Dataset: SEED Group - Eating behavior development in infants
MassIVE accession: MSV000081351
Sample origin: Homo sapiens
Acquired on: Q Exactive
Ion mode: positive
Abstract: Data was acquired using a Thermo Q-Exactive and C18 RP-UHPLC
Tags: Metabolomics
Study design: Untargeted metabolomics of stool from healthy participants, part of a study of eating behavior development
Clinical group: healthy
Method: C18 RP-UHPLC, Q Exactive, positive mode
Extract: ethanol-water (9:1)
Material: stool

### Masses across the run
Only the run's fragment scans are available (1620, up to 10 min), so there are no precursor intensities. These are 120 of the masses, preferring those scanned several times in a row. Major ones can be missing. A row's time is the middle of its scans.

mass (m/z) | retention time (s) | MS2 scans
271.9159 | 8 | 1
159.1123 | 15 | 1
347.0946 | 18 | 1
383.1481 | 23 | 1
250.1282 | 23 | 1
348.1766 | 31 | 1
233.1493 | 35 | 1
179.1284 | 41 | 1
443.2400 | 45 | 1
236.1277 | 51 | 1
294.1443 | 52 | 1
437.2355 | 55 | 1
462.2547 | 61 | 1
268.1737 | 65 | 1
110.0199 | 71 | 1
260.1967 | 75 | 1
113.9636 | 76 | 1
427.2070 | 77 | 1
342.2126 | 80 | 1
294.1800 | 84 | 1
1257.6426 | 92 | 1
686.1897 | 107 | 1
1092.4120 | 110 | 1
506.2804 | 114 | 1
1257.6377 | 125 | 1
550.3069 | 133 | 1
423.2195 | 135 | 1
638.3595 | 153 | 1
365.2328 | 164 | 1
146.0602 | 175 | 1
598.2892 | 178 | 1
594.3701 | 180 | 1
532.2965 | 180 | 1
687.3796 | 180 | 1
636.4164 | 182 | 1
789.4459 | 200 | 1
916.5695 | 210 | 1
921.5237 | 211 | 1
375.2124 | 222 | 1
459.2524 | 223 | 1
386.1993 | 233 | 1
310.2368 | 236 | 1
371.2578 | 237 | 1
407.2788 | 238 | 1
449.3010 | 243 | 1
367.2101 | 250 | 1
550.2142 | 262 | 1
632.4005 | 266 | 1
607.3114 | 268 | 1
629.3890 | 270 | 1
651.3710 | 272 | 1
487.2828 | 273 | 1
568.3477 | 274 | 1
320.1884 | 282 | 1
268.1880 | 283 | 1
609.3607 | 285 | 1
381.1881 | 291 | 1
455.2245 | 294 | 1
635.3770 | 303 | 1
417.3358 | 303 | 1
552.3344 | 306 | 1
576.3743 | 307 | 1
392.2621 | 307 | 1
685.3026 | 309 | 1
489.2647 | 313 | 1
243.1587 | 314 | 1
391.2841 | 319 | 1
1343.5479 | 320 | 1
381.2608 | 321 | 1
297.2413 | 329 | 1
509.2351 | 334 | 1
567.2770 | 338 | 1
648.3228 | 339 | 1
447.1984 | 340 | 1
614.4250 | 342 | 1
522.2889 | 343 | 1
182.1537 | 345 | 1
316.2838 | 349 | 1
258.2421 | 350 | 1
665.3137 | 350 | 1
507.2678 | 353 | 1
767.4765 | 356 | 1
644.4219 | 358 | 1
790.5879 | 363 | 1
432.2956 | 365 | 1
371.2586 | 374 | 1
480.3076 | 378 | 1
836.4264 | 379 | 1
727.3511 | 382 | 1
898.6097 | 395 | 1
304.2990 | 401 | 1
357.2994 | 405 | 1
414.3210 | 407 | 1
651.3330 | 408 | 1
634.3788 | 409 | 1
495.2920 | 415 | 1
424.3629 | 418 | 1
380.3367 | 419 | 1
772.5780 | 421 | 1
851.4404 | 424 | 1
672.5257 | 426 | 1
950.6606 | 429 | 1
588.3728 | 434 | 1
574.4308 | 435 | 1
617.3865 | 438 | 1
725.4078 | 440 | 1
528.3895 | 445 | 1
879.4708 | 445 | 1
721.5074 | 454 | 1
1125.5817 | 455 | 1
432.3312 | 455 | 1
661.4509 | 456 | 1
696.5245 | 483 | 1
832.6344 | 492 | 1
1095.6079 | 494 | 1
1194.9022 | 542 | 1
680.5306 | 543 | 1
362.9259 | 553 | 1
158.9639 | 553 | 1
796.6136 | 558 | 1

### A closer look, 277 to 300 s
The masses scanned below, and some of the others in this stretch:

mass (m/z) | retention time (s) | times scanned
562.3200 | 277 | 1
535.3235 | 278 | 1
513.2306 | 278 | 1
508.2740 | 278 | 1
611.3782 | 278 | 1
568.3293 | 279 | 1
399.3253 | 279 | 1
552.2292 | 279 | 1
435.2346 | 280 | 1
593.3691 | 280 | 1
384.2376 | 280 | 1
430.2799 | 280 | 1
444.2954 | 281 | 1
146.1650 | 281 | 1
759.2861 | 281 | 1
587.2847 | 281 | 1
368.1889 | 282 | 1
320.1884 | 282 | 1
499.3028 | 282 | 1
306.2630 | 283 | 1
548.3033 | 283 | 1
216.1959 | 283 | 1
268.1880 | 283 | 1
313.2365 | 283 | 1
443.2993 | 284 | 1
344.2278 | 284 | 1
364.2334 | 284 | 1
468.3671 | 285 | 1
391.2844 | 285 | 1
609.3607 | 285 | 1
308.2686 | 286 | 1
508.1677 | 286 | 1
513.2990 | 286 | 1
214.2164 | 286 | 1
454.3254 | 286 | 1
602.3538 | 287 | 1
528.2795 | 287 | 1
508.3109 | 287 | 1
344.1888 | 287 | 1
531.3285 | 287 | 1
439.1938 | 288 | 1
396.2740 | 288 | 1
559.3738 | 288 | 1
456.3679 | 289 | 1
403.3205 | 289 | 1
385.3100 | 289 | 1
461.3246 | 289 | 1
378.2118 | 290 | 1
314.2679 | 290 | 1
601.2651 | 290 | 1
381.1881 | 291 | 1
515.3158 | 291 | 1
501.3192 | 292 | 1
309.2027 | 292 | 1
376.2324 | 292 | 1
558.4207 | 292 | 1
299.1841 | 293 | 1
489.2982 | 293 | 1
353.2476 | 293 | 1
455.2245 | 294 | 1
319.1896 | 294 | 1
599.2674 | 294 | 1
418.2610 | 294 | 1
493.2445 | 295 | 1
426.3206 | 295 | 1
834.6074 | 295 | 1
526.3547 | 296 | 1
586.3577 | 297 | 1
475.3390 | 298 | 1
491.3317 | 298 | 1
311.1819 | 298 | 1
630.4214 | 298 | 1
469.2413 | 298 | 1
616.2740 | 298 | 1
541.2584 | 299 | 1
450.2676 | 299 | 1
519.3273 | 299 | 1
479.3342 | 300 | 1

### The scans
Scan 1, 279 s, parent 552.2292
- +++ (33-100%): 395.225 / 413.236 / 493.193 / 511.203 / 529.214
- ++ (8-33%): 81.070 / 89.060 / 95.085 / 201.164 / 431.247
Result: Fragments with one fitting formula: 95.085 C7H11+, 89.060 C4H9O2+, 81.070 C6H9+. No confident formula. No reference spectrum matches.

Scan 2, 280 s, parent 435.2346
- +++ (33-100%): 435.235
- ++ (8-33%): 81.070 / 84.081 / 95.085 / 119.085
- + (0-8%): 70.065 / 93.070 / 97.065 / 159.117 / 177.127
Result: Fragments with one fitting formula: 159.117 C12H15+, 119.085 C9H11+, 95.085 C7H11+, 93.070 C7H9+, 84.081 C5H10N+, 81.070 C6H9+, 70.065 C4H8N+. Tentative formulas, best first: C19H35N2O9+ 0.20. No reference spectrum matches.

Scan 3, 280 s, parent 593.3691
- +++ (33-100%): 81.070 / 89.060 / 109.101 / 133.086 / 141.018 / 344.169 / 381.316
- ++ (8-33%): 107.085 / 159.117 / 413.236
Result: Fragments with one fitting formula: 159.117 C12H15+, 109.101 C8H13+, 107.085 C8H11+, 89.060 C4H9O2+, 81.070 C6H9+. No confident formula. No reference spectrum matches.

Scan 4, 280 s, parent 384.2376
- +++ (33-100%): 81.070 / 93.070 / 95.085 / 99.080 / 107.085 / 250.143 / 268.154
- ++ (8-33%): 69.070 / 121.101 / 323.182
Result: Best ion formula, uncertain: C20H34NO6+. Confidence 0.83.
Peak assignments:
  m/z 69.070 C5H9+
  m/z 81.070 C6H9+
  m/z 93.070 C7H9+
  m/z 95.085 C7H11+
  m/z 99.080 C6H11O+
  m/z 107.085 C8H11+
  m/z 250.143 C14H20NO3+
  m/z 268.154 C14H22NO4+

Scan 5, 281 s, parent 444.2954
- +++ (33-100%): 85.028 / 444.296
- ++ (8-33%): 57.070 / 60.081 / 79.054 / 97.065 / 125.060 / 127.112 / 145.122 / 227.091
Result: C23H42NO7+; most likely C23H41NO7 as [M+H]+. No structure assigned. Confidence 0.77. Class: Fatty Acyls.
Peak assignments:
  m/z 57.070 C4H9+
  m/z 60.081 C3H10N+
  m/z 79.054 C6H7+
  m/z 85.028 C4H5O2+
  m/z 97.065 C6H9O+
  m/z 125.060 C7H9O2+
  m/z 127.112 C8H15O+
  m/z 145.122 C8H17O2+
  m/z 227.091 C11H15O5+
  m/z 444.296 C23H42NO7+ precursor

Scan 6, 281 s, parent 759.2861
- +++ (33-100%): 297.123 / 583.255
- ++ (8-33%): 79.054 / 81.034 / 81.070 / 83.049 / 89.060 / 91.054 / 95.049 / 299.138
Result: Best ion formula, uncertain: C39H43N4O12+. Confidence 0.52.
Peak assignments:
  m/z 79.054 C6H7+
  m/z 81.034 C5H5O+
  m/z 81.070 C6H9+
  m/z 83.049 C5H7O+
  m/z 89.060 C4H9O2+
  m/z 91.054 C7H7+
  m/z 95.049 C6H7O+
  m/z 297.123 C17H17N2O3+
  m/z 299.138 C17H19N2O3+
  m/z 583.255 C33H35N4O6+

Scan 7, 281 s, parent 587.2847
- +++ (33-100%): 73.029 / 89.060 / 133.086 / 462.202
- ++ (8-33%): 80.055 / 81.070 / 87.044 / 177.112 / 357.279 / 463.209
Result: C33H39N4O6+; most likely C33H38N4O6 as [M+H]+. No structure assigned. Confidence 0.85. Class: Tetrapyrroles and derivatives. A better scan would help confirm this.
Peak assignments:
  m/z 73.029 C3H5O2+
  m/z 81.070 C6H9+
  m/z 87.044 C4H7O2+
  m/z 462.202 C26H28N3O5+
  m/z 463.209 C28H31O6+
Candidates for C33H38N4O6 [M+H]+, with the chance of each:
  C=CC1=C(C)C(=O)NC1=CC1=NC(=Cc2[nH]c(CC3NC(=O)C(CC)=C3C)c(C)c2CCC(=O)O)C(CCC(=O)O)=C1C (in silico) 0.10
  other 0.90

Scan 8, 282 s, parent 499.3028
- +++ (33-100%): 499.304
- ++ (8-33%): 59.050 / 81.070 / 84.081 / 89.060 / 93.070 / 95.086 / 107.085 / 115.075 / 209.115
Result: Fragments with one fitting formula: 107.085 C8H11+, 95.086 C7H11+, 93.070 C7H9+, 89.060 C4H9O2+, 84.081 C5H10N+, 81.070 C6H9+, 59.050 C3H7O+. No confident formula. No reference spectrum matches.

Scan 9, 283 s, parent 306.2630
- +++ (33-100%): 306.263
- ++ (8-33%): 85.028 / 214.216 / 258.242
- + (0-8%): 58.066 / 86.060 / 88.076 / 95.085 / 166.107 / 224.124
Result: Best ion formula, uncertain: C16H36NO4+. A better scan would help confirm this. Confidence 0.85.
Peak assignments:
  m/z 58.066 C3H8N+
  m/z 85.028 C4H5O2+
  m/z 86.060 C4H8NO+
  m/z 88.076 C4H10NO+
  m/z 95.085 C7H11+
  m/z 166.107 C6H16NO4+
  m/z 214.216 C13H28NO+ (C3H8O3 lost)
  m/z 258.242 C15H32NO2+ (CH4O2 lost)
  m/z 306.263 C16H36NO4+ precursor
Candidates for C16H35NO4 [M+H]+, with the chance of each:
  3-[decyl(2,3-dihydroxypropyl)amino]propane-1,2-diol, CCCCCCCCCCN(CC(O)CO)CC(O)CO 0.07
  CCCCCCCCCC[N+]([O-])(CCO)CCOCCO (in silico) 0.05
  other 0.88

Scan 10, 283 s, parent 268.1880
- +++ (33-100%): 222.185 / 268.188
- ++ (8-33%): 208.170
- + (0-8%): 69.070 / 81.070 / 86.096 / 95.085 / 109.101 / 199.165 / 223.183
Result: Composition C13H27NNaO3+; not identified further. This ion alone may not settle the call.

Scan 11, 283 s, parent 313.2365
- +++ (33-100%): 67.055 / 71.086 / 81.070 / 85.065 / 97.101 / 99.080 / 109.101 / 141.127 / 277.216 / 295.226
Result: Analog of FA 18:2;O; mass difference +15.9949, +O. Formula C18H32O4, [M+H]+. The link is tentative.
Peak assignments:
  m/z 67.055 C5H7+
  m/z 71.086 C5H11+
  m/z 81.070 C6H9+
  m/z 85.065 C5H9O+
  m/z 97.101 C7H13+
  m/z 99.080 C6H11O+
  m/z 109.101 C8H13+
  m/z 277.216 C18H29O2+ (2 H2O lost)
  m/z 295.226 C18H31O3+ (H2O lost)

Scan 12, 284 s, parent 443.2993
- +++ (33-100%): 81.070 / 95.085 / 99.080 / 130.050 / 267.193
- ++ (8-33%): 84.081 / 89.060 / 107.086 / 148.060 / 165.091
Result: Fragments with one fitting formula: 130.050 C5H8NO3+, 107.086 C8H11+, 95.085 C7H11+, 89.060 C4H9O2+, 84.081 C5H10N+, 81.070 C6H9+. No confident formula. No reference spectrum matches.

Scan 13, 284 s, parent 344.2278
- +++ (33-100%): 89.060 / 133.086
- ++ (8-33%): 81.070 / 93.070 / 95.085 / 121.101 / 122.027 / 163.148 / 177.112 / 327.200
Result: Tentatively heptaethylene glycol, OCCOCCOCCOCCOCCOCCOCCO or a related isomer (C14H30O8, [M+NH4]+). A better scan would help confirm this. Confidence 0.67.
Peak assignments:
  m/z 81.070 C6H9+
  m/z 89.060 C4H9O2+
  m/z 93.070 C7H9+
  m/z 95.085 C7H11+
  m/z 163.148 C12H19+
  m/z 177.112 C8H17O4+
  m/z 327.200 C14H31O8+ (NH3 lost)
Candidates for C14H30O8 [M+NH4]+, with the chance of each:
  heptaethylene glycol, OCCOCCOCCOCCOCCOCCOCCO 0.36
  other 0.64

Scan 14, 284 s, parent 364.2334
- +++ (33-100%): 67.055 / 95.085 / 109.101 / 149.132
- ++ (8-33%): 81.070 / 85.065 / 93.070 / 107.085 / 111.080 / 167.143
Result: C17H34NO7+; most likely C17H30O7 as [M+NH4]+. No structure assigned. Confidence 0.99.
Peak assignments:
  m/z 67.055 C5H7+
  m/z 81.070 C6H9+
  m/z 85.065 C5H9O+
  m/z 93.070 C7H9+
  m/z 95.085 C7H11+
  m/z 107.085 C8H11+
  m/z 109.101 C8H13+
  m/z 111.080 C7H11O+
  m/z 149.132 C11H17+
  m/z 167.143 C11H19O+

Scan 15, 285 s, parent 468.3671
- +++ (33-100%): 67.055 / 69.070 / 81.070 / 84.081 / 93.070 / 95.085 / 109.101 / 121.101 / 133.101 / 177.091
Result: Best ion formula, uncertain: C27H50NO5+. Confidence 0.81.
Peak assignments:
  m/z 67.055 C5H7+
  m/z 69.070 C5H9+
  m/z 81.070 C6H9+
  m/z 93.070 C7H9+
  m/z 95.085 C7H11+
  m/z 109.101 C8H13+
  m/z 177.091 C11H13O2+

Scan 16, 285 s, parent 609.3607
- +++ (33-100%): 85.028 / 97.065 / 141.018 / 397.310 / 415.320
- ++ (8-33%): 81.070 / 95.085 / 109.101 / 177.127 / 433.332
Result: Composition C33H53O10+; not identified further. Confidence 0.95. Class: Steroids and steroid derivatives.
Peak assignments:
  m/z 81.070 C6H9+
  m/z 85.028 C4H5O2+
  m/z 95.085 C7H11+
  m/z 97.065 C6H9O+
  m/z 109.101 C8H13+
  m/z 141.018 C6H5O4+
  m/z 177.127 C12H17O+
  m/z 397.310 C27H41O2+
  m/z 415.320 C27H43O3+
  m/z 433.332 C27H45O4+

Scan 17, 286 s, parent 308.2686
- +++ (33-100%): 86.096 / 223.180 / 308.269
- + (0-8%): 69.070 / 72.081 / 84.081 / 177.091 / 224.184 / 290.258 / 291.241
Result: Ion C18H34N3O+; neutral C18H33N3O, RDBE 4; structure open.
Peak assignments:
  m/z 72.081 C4H10N+
  m/z 84.081 C5H10N+
  m/z 86.096 C5H12N+
  m/z 223.180 C13H23N2O+ (C5H11N lost)
  m/z 290.258 C18H32N3+ (H2O lost)
  m/z 308.269 C18H34N3O+ precursor

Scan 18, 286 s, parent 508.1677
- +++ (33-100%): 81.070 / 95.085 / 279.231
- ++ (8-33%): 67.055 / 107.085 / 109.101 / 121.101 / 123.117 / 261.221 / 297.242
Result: Fragments with one fitting formula: 123.117 C9H15+, 109.101 C8H13+, 107.085 C8H11+, 95.085 C7H11+, 81.070 C6H9+, 67.055 C5H7+. No confident formula. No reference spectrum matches.

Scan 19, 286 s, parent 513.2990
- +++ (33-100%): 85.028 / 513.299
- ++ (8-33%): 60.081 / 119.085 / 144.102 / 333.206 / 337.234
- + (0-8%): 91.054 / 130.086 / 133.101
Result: Fragments with one fitting formula: 119.085 C9H11+, 91.054 C7H7+, 85.028 C4H5O2+, 60.081 C3H10N+. Tentative formulas, best first: C26H45N2O6S+ 0.27. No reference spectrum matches.

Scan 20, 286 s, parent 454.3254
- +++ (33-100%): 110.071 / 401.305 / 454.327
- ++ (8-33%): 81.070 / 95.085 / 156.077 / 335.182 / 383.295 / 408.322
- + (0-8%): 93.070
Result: Formula C24H43N3O5 ([M+H]+), rings plus double bonds: 5. No structure assigned.
Peak assignments:
  m/z 81.070 C6H9+
  m/z 93.070 C7H9+
  m/z 95.085 C7H11+
  m/z 110.071 C5H8N3+
  m/z 156.077 C6H10N3O2+
  m/z 383.295 C24H37N3O+•
  m/z 401.305 C24H39N3O2+•
  m/z 408.322 C23H42N3O3+ (CH2O2 lost)
  m/z 454.327 C24H44N3O5+ precursor

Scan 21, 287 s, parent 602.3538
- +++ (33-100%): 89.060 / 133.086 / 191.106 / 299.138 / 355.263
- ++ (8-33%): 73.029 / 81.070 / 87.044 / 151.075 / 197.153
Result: C30H52NO11+; most likely C30H48O11 as [M+NH4]+. No structure assigned. Confidence 0.94. Class: Steroids and steroid derivatives.
Peak assignments:
  m/z 73.029 C3H5O2+
  m/z 81.070 C6H9+
  m/z 87.044 C4H7O2+
  m/z 89.060 C4H9O2+
  m/z 151.075 C9H11O2+
  m/z 191.106 C12H15O2+
  m/z 197.153 C12H21O2+
Candidates for C30H48O11 [M+NH4]+, with the chance of each:
  CC(CCC(=O)O)C1CCC2C3C(OC4OC(C(=O)O)C(O)C(O)C4O)C(O)C4CC(O)CCC4(C)C3CCC12C 0.11
  hyocholate 6-O-(beta-glucuronate), CC(CCC(=O)O)C1CCC2C3C(O)C(OC4OC(C(=O)O)C(O)C(O)C4O)C4CC(O)CCC4(C)C3CCC12C 0.04
  other 0.85

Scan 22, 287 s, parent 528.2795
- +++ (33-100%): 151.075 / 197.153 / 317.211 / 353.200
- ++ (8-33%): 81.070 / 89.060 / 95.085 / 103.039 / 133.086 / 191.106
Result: Best ion formula, uncertain: C26H42NO10+. Confidence 0.55.
Peak assignments:
  m/z 81.070 C6H9+
  m/z 89.060 C4H9O2+
  m/z 95.085 C7H11+
  m/z 103.039 C4H7O3+
  m/z 151.075 C9H11O2+
  m/z 191.106 C12H15O2+
  m/z 197.153 C12H21O2+
  m/z 317.211 C20H29O3+

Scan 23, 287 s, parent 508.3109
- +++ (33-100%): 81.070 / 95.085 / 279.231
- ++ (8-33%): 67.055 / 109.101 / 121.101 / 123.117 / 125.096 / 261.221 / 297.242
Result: C24H46NO10+; most likely C24H42O10 as [M+NH4]+. No structure assigned. Confidence 0.97. Class: Fatty Acyls.
Peak assignments:
  m/z 67.055 C5H7+
  m/z 81.070 C6H9+
  m/z 95.085 C7H11+
  m/z 109.101 C8H13+
  m/z 123.117 C9H15+
  m/z 125.096 C8H13O+
  m/z 261.221 C18H29O+
  m/z 279.231 C18H31O2+
  m/z 297.242 C18H33O3+
Candidates for C24H42O10 [M+NH4]+, with the chance of each:
  12-Hydroxy-13-O-glucuronoside-octadec-9Z-enoate, CCCCCC(O)C(CC=CCCCCCCCC(=O)O)OC1OC(C(=O)O)C(O)C(O)C1O 0.11
  12-O-Glucuronoside-13-hydroxyoctadec-9Z-enoate, CCCCCC(OC1OC(C(=O)O)C(O)C(O)C1O)C(O)CC=CCCCCCCCC(=O)O 0.11
  9-Hydroxy-10-O-glucuronoside-12Z-octadecenoate, CCCCCC=CCC(OC1OC(C(=O)O)C(O)C(O)C1O)C(O)CCCCCCCC(=O)O 0.06
  10-Hydroxy-octadec-12Z-enoate-9-glucuronide, CCCCCC=CCC(O)C(CCCCCCCC(=O)O)OC1OC(C(=O)O)C(O)C(O)C1O 0.04
  other 0.68

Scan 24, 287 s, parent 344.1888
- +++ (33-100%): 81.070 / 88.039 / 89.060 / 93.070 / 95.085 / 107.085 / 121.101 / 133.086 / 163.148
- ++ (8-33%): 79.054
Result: C17H30NO4S+; most likely C17H29NO4S as [M+H]+. No structure assigned. Confidence 0.72.
Peak assignments:
  m/z 79.054 C6H7+
  m/z 81.070 C6H9+
  m/z 88.039 C3H6NO2+
  m/z 93.070 C7H9+
  m/z 95.085 C7H11+
  m/z 107.085 C8H11+
  m/z 163.148 C12H19+

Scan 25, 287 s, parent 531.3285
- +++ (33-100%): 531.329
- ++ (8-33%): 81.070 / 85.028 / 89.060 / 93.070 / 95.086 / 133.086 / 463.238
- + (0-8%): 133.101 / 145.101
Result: Fragments with one fitting formula: 145.101 C11H13+, 95.086 C7H11+, 93.070 C7H9+, 89.060 C4H9O2+, 85.028 C4H5O2+, 81.070 C6H9+. No confident formula. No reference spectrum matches.

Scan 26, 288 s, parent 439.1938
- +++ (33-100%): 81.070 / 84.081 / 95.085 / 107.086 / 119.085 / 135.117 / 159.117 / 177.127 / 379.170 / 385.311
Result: Fragments with one fitting formula: 159.117 C12H15+, 135.117 C10H15+, 119.085 C9H11+, 107.086 C8H11+, 95.085 C7H11+, 84.081 C5H10N+, 81.070 C6H9+. No confident formula. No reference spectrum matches.

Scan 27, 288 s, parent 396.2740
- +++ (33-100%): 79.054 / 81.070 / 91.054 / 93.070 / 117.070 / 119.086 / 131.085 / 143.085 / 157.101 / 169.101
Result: C22H38NO5+; most likely C22H34O5 as [M+NH4]+. No structure assigned. Confidence 0.89.
Peak assignments:
  m/z 79.054 C6H7+
  m/z 81.070 C6H9+
  m/z 91.054 C7H7+
  m/z 93.070 C7H9+
  m/z 117.070 C9H9+
  m/z 119.086 C9H11+
  m/z 131.085 C10H11+
  m/z 143.085 C11H11+
  m/z 157.101 C12H13+
  m/z 169.101 C13H13+

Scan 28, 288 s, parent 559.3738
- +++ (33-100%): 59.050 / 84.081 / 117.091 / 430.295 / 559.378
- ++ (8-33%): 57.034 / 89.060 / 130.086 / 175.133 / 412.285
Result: Fragments with one fitting formula: 89.060 C4H9O2+, 84.081 C5H10N+, 59.050 C3H7O+, 57.034 C3H5O+. Tentative formulas, best first: C32H51N2O6+ 0.37. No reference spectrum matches.

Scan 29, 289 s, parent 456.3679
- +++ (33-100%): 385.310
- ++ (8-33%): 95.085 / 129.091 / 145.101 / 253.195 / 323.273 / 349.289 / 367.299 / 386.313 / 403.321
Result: Tentatively CC(O)C(O)CCC(C)C1CCC2C3C(O)CC4CC(O)CCC4(C)C3CC(O)C12C or a related isomer (C26H46O5, [M+NH4]+). Confidence 0.52. Class: Steroids and steroid derivatives.
Peak assignments:
  m/z 95.085 C7H11+
  m/z 129.091 C7H13O2+
  m/z 145.101 C11H13+
  m/z 323.273 C24H35+
  m/z 367.299 C26H39O+
  m/z 385.310 C26H41O2+
  m/z 403.321 C26H43O3+ (2 H2O + NH3 lost)
Candidates for C26H46O5 [M+NH4]+, with the chance of each:
  CC(O)C(O)CCC(C)C1CCC2C3C(O)CC4CC(O)CCC4(C)C3CC(O)C12C 0.22
  CC(CCC(O)CCO)C1CCC2C3C(O)CC4CC(O)CCC4(C)C3CC(O)C12C 0.13
  other 0.65

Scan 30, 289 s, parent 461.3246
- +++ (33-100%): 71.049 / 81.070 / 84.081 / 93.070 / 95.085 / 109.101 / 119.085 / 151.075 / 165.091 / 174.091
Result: Appears at about the same time as scan 29, and the two masses fit one molecule, C26H46O5, as [M+NH4]+ there and [M+Na]+ here. Going by this scan only: Fragments with one fitting formula: 119.085 C9H11+, 109.101 C8H13+, 95.085 C7H11+, 93.070 C7H9+, 84.081 C5H10N+, 81.070 C6H9+, 71.049 C4H7O+. No confident formula. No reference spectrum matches.

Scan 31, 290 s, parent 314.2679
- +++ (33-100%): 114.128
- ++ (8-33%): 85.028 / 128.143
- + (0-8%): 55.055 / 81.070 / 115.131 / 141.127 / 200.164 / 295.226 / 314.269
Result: Best ion formula, uncertain: C18H36NO3+. Confidence 0.77.
Peak assignments:
  m/z 85.028 C4H5O2+
  m/z 114.128 C7H16N+
  m/z 128.143 C8H18N+
  m/z 314.269 C18H36NO3+ precursor

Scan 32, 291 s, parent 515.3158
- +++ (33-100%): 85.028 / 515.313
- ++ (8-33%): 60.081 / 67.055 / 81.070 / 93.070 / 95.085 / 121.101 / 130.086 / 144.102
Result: Fragments with one fitting formula: 95.085 C7H11+, 93.070 C7H9+, 85.028 C4H5O2+, 81.070 C6H9+, 67.055 C5H7+, 60.081 C3H10N+. No confident formula. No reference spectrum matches.

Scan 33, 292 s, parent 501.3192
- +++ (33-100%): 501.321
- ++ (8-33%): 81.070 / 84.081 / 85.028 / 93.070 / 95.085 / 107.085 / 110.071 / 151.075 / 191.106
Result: Fragments with one fitting formula: 107.085 C8H11+, 95.085 C7H11+, 93.070 C7H9+, 85.028 C4H5O2+, 84.081 C5H10N+, 81.070 C6H9+. No confident formula. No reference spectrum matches.

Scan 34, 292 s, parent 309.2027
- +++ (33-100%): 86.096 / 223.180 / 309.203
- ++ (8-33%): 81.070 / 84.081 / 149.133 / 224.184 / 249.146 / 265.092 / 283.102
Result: Fragments with one fitting formula: 86.096 C5H12N+, 84.081 C5H10N+, 81.070 C6H9+. Tentative formulas, best first: C13H29N2O6+ 0.37. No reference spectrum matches.

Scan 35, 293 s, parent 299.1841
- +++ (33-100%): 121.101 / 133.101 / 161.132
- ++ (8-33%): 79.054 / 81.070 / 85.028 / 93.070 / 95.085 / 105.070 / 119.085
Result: C16H27O5+; most likely C16H26O5 as [M+H]+. No structure assigned. Confidence 0.74.
Peak assignments:
  m/z 79.054 C6H7+
  m/z 81.070 C6H9+
  m/z 85.028 C4H5O2+
  m/z 93.070 C7H9+
  m/z 95.085 C7H11+
  m/z 105.070 C8H9+
  m/z 119.085 C9H11+
  m/z 161.132 C12H17+

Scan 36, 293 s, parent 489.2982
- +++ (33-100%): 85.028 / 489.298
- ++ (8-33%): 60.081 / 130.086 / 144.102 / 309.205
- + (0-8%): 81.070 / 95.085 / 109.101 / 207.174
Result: Fragments with one fitting formula: 95.085 C7H11+, 85.028 C4H5O2+, 81.070 C6H9+, 60.081 C3H10N+. Tentative formulas, best first: C24H45N2O6S+ 0.19. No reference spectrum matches.

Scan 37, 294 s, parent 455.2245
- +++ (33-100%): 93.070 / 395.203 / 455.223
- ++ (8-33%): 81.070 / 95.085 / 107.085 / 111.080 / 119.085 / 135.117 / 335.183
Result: C21H36NaO9+; most likely C21H36O9 as [M+Na]+. No structure assigned. Confidence 0.97. Class: Carboxylic acids and derivatives.
Peak assignments:
  m/z 81.070 C6H9+
  m/z 93.070 C7H9+
  m/z 95.085 C7H11+
  m/z 107.085 C8H11+
  m/z 111.080 C7H11O+
  m/z 119.085 C9H11+
  m/z 135.117 C10H15+
  m/z 335.183 C17H28NaO5+
  m/z 395.203 C19H32NaO7+ (C2H4O2 lost)
  m/z 455.223 C21H36NaO9+ precursor

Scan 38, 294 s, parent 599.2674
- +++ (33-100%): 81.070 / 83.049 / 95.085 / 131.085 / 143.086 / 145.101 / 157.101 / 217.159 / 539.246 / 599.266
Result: Mass differences fit C2H4O2 to 539.246. Fragments with one fitting formula: 157.101 C12H13+, 145.101 C11H13+, 143.086 C11H11+, 131.085 C10H11+, 95.085 C7H11+, 81.070 C6H9+. Tentative formulas, best first: C29H43O13+ 0.33. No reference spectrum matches. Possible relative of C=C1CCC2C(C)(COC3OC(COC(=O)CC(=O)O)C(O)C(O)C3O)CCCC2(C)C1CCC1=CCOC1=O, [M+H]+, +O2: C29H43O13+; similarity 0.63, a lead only.

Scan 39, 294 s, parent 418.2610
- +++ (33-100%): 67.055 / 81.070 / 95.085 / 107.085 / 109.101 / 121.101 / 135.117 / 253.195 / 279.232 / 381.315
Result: C21H40NO5S+; most likely C21H39NO5S as [M+H]+. No structure assigned. Confidence 0.85.
Peak assignments:
  m/z 67.055 C5H7+
  m/z 81.070 C6H9+
  m/z 95.085 C7H11+
  m/z 107.085 C8H11+
  m/z 109.101 C8H13+
  m/z 135.117 C10H15+
  m/z 253.195 C19H25+
  m/z 279.232 C18H31O2+
Candidates for C21H39NO5S [M+H]+, with the chance of each:
  CCCCCC(O)C(CC=CCCCCCCCC(=O)O)SCC(N)C(=O)O (in silico) 0.12
  other 0.88

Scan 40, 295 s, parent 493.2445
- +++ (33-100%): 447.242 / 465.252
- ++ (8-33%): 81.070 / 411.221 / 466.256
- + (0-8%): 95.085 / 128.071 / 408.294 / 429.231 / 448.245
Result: Mass differences fit CO to 465.252, CH2O2 to 447.242. Fragments with one fitting formula: 95.085 C7H11+, 81.070 C6H9+. No confident formula. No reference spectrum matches.

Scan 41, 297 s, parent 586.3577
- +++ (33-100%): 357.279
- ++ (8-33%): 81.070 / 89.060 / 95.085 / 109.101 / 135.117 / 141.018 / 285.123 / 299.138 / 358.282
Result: Best ion formula, uncertain: C30H52NO10+. Confidence 0.58. Class: Steroids and steroid derivatives.
Peak assignments:
  m/z 81.070 C6H9+
  m/z 89.060 C4H9O2+
  m/z 95.085 C7H11+
  m/z 109.101 C8H13+
  m/z 135.117 C10H15+
  m/z 141.018 C6H5O4+
  m/z 357.279 C24H37O2+
Candidates for C30H48O10 [M+NH4]+, with the chance of each:
  hyodeoxycholate 6-O-(beta-glucuronate), CC(CCC(=O)O)C1CCC2C3CC(OC4OC(C(=O)O)C(O)C(O)C4O)C4CC(O)CCC4(C)C3CCC12C 0.19
  chenodeoxycholoyl-24-O-(beta-glucuronate), CC(CCC(=O)OC1OC(C(=O)O)C(O)C(O)C1O)C1CCC2C3C(O)CC4CC(O)CCC4(C)C3CCC12C 0.09
  deoxycholic acid 3-glucuronide, CC(CCC(=O)O)C1CCC2C3CCC4CC(OC5OC(C(=O)O)C(O)C(O)C5O)CCC4(C)C3CC(O)C12C 0.05
  other 0.67

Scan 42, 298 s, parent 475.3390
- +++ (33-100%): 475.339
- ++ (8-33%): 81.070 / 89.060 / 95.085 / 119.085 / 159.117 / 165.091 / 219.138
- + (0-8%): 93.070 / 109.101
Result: Fragments with one fitting formula: 159.117 C12H15+, 119.085 C9H11+, 109.101 C8H13+, 95.085 C7H11+, 93.070 C7H9+, 89.060 C4H9O2+, 81.070 C6H9+. No confident formula. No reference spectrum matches.

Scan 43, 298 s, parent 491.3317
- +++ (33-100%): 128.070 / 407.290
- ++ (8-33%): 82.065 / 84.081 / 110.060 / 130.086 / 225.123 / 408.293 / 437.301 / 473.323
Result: C24H47N2O8+; most likely C24H46N2O8 as [M+H]+. No structure assigned. Confidence 0.95.
Peak assignments:
  m/z 82.065 C5H8N+
  m/z 84.081 C5H10N+
  m/z 110.060 C6H8NO+
  m/z 128.070 C6H10NO2+
  m/z 130.086 C6H12NO2+
  m/z 225.123 C11H17N2O3+
  m/z 407.290 C23H39N2O4+
  m/z 437.301 C24H41N2O5+ (3 H2O lost)
  m/z 473.323 C24H45N2O7+ (H2O lost)
Candidates for C24H46N2O8 [M+H]+, with the chance of each:
  CCCCCCCCCCCC(=O)NC(CCCCNC1C(O)OC(CO)C(O)C1O)C(=O)O (in silico) 0.06
  CCCCCCCCCCCC(=O)NCCCCC(NCC(=O)C(O)C(O)C(O)CO)C(=O)O (in silico) 0.04
  other 0.90

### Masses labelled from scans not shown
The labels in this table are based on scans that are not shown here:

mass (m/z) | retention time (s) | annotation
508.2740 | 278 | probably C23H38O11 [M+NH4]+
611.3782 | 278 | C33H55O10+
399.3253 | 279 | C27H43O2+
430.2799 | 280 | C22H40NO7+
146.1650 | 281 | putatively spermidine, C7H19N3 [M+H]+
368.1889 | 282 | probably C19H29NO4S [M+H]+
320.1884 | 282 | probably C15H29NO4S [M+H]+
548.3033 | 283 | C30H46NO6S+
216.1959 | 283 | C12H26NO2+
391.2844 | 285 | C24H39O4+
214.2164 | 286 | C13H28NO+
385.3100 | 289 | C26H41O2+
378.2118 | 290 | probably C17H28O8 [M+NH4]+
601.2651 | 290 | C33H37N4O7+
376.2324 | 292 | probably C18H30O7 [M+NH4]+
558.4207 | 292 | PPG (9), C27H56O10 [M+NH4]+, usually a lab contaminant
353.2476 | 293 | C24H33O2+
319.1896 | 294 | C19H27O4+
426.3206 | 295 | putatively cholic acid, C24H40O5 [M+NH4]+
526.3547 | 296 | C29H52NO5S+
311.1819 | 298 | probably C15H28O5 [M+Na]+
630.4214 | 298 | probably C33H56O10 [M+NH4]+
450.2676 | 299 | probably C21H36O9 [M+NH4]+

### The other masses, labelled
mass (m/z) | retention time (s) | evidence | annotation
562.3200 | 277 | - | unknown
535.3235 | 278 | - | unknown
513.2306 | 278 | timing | probably [M+Na]+ of the molecule that gives 508.2740 (C23H38O11)
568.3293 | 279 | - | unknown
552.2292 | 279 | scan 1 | unknown
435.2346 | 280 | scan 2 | unknown
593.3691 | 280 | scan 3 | unknown
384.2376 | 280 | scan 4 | tentatively C20H34NO6+
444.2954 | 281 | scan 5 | probably C23H41NO7 [M+H]+
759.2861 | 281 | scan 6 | tentatively C39H43N4O12+
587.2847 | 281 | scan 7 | probably C33H38N4O6 [M+H]+
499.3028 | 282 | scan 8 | unknown
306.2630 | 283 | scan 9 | tentatively C16H36NO4+
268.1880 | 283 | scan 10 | probably C13H27NNaO3+, in a PEG-type series, so probably a contaminant
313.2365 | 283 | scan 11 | probably C18H32O4 [M+H]+
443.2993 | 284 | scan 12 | unknown
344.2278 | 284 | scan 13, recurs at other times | tentatively heptaethylene glycol or an isomer, C14H30O8 [M+NH4]+, usually a lab contaminant (perhaps background, or a peak's tail)
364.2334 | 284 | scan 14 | probably C17H30O7 [M+NH4]+
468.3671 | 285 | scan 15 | tentatively C27H50NO5+
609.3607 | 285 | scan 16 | C33H53O10+
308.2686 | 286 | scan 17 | C18H34N3O+
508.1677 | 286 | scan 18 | unknown
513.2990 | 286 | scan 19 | unknown
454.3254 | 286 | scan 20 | probably C24H43N3O5 [M+H]+
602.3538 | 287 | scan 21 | probably C30H48O11 [M+NH4]+
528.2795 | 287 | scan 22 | tentatively C26H42NO10+
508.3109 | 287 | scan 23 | probably C24H42O10 [M+NH4]+
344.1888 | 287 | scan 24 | probably C17H29NO4S [M+H]+
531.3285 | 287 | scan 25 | unknown
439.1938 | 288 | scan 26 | unknown
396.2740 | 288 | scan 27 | probably C22H34O5 [M+NH4]+
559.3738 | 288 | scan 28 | unknown
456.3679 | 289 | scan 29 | tentatively CC(O)C(O)CCC(C)C1CCC2C3C(O)CC4CC(O)CCC4(C)C3CC(O)C12C or an isomer, C26H46O5 [M+NH4]+
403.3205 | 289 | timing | probably [M+H-2H2O]+ of the molecule that gives 456.3679 (C26H46O5)
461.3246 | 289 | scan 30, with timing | probably [M+Na]+ of the molecule that gives 456.3679 (C26H46O5)
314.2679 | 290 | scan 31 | tentatively C18H36NO3+
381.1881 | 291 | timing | probably [M+Na]+ of the molecule that gives 376.2324 (C18H30O7)
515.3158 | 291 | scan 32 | unknown
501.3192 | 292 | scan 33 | unknown
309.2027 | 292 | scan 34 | unknown
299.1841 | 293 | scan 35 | probably C16H26O5 [M+H]+
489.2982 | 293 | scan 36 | unknown
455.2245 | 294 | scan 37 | probably C21H36O9 [M+Na]+
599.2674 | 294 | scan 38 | unknown
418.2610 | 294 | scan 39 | probably C21H39NO5S [M+H]+
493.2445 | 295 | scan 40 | unknown
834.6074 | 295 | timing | probably [2M+NH4]+ of the molecule that gives 426.3206 (putatively cholic acid)
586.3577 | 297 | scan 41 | tentatively C30H52NO10+
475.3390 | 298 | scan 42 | unknown
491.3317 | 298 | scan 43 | probably C24H46N2O8 [M+H]+
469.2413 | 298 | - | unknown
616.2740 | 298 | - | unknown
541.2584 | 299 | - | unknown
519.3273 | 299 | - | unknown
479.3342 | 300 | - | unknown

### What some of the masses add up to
- At 278 s, 2 masses probably come from one molecule, C23H38O11: 508.2740 [M+NH4]+ and 513.2306 [M+Na]+.
- At 289 s, 3 masses probably come from one molecule, tentatively CC(O)C(O)CCC(C)C1CCC2C3C(O)CC4CC(O)CCC4(C)C3CC(O)C12C or an isomer (C26H46O5): 456.3679 [M+NH4]+, 461.3246 [M+Na]+ and 403.3205 [M+H-2H2O]+.
- At 292 s, 2 masses probably come from one molecule, C18H30O7: 376.2324 [M+NH4]+ and 381.1881 [M+Na]+.
- At 295 s, 2 masses probably come from one molecule, putatively cholic acid (C24H40O5): 426.3206 [M+NH4]+ and 834.6074 [2M+NH4]+.